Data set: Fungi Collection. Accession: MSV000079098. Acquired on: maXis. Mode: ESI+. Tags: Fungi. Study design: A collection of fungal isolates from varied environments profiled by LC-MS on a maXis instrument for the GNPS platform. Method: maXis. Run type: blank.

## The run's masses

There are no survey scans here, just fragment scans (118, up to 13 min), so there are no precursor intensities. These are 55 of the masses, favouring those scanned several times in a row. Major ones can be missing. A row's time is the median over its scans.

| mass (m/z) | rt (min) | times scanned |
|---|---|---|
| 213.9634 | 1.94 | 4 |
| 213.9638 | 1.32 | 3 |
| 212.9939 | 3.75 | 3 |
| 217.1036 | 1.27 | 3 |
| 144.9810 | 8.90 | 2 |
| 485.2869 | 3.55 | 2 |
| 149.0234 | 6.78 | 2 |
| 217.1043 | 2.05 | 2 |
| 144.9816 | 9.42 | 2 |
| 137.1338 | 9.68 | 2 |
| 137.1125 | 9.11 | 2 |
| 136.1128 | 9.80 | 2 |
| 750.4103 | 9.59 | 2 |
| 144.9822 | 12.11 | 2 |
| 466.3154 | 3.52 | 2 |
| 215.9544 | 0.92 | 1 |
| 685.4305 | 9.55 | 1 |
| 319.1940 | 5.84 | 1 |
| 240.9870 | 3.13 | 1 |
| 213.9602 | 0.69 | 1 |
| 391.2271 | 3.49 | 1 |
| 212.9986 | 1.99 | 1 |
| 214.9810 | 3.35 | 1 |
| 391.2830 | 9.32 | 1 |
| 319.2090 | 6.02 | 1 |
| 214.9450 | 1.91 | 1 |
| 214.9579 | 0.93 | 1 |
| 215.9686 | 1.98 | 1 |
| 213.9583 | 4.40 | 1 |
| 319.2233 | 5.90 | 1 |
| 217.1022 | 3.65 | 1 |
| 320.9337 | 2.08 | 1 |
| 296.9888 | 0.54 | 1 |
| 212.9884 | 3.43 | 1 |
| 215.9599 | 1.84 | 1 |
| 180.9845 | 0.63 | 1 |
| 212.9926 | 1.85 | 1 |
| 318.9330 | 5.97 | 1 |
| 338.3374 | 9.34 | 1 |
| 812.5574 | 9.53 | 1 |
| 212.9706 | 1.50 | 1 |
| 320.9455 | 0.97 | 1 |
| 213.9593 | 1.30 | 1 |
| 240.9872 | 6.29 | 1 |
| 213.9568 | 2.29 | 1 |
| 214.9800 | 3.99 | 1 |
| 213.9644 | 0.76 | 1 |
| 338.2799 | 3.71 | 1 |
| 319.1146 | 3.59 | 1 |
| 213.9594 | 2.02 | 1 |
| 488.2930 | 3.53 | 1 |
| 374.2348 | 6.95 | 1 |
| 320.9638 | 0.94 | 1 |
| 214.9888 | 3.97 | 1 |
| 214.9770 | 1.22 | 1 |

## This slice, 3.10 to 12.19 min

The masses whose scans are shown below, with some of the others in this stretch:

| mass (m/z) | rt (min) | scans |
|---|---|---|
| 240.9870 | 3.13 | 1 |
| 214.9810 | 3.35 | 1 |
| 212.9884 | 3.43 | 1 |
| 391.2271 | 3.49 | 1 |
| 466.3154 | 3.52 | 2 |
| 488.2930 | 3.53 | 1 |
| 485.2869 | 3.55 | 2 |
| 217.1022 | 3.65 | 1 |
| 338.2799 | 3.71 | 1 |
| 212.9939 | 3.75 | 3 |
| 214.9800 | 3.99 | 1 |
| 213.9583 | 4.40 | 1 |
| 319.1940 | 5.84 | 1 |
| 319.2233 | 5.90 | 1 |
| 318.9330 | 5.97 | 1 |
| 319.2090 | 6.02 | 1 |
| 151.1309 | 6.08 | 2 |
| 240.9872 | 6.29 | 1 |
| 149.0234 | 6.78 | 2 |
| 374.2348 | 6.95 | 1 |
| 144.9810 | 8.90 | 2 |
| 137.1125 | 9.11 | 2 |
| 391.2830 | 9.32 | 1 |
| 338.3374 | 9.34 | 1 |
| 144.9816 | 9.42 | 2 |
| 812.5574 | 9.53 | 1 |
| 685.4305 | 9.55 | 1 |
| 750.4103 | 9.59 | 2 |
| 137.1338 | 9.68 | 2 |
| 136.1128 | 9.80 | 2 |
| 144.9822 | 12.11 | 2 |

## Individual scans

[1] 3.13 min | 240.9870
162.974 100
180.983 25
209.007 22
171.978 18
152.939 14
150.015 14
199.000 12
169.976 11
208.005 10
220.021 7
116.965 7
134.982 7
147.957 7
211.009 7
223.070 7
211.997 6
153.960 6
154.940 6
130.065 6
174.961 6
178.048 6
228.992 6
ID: Reads as inorganic or metal-containing ion. This scan alone may not settle the call. Estimated probability 0.76.

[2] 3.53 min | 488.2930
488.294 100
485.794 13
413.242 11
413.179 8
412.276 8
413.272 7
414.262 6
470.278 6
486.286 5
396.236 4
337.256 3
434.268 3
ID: Best ion formula, uncertain: C26H43NNaO6+. This ion alone may not settle the call.

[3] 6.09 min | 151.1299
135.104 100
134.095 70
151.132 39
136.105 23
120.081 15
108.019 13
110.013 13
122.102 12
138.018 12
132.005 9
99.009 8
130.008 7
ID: Not annotated.

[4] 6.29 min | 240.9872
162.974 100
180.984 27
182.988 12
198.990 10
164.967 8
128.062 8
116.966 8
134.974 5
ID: Reads as inorganic or metal-containing ion. Estimated probability 0.80.

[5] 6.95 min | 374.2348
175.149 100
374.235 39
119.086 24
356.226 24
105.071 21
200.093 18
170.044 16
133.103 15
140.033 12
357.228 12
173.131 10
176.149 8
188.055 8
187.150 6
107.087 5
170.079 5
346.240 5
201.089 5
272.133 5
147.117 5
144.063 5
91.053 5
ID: Tentatively Equisetin, CC=CC1C=CC2CC(C)CCC2C1(C)C(O)=C1C(=O)C(CO)N(C)C1=O (C22H31NO4, [M+H]+). Estimated probability 0.69.
Peaks: 374.235 = C22H32NO4+ (precursor); 346.240 = C21H32NO3+ (CO lost); 200.093 = C9H14NO4+; 187.150 = C14H19+; 175.149 = C13H19+; 173.131 = C13H17+; 170.044 = C7H8NO4+; 147.117 = C11H15+; 140.033 = C6H6NO3+; 133.103 = C10H13+; 119.086 = C9H11+; 107.087 = C8H11+; 105.071 = C8H9+; 91.053 = C7H7+
Ranked candidates for C22H31NO4 [M+H]+: Equisetin, CC=CC1C=CC2CC(C)CCC2C1(C)C(O)=C1C(=O)C(CO)N(C)C1=O: 0.69; Paecilosetin, CC=CC1C=CC2CC(C)CCC2C1(C)C(O)=C1C(=O)NC(C(C)O)C1=O: 0.10; something else: 0.21

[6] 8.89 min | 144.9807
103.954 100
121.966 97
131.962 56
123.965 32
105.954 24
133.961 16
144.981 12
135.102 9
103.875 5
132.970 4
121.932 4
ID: Reads as inorganic or metal-containing ion. Estimated probability 0.80.

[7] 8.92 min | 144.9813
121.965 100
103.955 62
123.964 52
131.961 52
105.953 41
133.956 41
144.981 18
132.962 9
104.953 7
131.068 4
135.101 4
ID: Reads as inorganic or metal-containing ion. Estimated probability 0.80.

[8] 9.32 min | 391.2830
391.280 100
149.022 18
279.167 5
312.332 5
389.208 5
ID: Best ion formula, uncertain: C24H39O4+. Estimated probability 0.51.
Peaks: 391.280 = C24H39O4+ (precursor); 149.022 = C8H5O3+

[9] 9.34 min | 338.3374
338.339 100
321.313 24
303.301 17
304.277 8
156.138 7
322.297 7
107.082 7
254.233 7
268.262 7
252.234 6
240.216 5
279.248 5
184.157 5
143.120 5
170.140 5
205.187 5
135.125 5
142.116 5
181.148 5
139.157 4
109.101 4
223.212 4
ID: Composition C22H44NO+; not identified further. This scan alone may not settle the call.

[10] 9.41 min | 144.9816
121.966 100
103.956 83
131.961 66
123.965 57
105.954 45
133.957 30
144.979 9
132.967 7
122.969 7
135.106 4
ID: Reads as inorganic or metal-containing ion. Estimated probability 0.80.

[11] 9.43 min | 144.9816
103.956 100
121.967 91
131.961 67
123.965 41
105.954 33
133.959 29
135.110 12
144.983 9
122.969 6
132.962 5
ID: Reads as inorganic or metal-containing ion. Estimated probability 0.80.

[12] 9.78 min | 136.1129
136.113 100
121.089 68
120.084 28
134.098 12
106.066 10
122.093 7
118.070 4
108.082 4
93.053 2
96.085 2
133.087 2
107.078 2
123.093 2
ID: Composition C9H14N+; not identified further. This scan alone may not settle the call. Estimated probability 0.90.
Peaks: 136.113 = C9H14N+ (precursor); 108.082 = C7H10N+ (C2H4 lost); 106.066 = C7H8N+ (C2H6 lost)

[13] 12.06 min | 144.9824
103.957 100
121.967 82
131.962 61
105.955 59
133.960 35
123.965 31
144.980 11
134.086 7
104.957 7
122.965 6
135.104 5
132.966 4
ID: Reads as inorganic or metal-containing ion. Estimated probability 0.80.

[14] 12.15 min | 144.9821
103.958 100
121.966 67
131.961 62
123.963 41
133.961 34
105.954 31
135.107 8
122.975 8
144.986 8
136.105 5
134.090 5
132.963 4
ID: Reads as inorganic or metal-containing ion. Estimated probability 0.80.

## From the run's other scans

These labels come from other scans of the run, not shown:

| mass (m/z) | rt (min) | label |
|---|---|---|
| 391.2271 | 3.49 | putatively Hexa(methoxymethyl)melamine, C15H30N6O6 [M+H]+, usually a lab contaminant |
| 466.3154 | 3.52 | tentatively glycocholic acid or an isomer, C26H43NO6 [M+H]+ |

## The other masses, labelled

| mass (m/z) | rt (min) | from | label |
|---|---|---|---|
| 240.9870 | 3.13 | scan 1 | probably an inorganic or metal-containing ion |
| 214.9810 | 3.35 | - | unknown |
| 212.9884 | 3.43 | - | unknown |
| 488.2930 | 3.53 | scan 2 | tentatively C26H43NNaO6+ |
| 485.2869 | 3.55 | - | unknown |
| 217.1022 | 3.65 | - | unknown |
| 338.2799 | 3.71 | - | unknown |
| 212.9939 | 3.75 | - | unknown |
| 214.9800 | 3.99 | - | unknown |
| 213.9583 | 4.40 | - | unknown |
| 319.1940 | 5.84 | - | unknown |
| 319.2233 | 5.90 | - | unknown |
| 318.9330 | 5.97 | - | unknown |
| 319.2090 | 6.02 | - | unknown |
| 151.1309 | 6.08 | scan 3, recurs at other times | unknown (perhaps background, or a peak's tail) |
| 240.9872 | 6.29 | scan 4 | probably an inorganic or metal-containing ion |
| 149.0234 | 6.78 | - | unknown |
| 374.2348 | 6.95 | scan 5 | tentatively Equisetin, C22H31NO4 [M+H]+ |
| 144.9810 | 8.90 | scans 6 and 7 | probably an inorganic or metal-containing ion |
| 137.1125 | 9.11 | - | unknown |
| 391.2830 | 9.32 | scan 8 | tentatively C24H39O4+ |
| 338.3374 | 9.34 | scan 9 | probably C22H44NO+ |
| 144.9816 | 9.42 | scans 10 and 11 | probably an inorganic or metal-containing ion |
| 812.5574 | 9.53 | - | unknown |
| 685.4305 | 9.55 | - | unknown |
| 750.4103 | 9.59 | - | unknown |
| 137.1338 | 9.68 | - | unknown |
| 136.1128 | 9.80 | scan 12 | probably C9H14N+ |
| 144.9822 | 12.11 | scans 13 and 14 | probably an inorganic or metal-containing ion |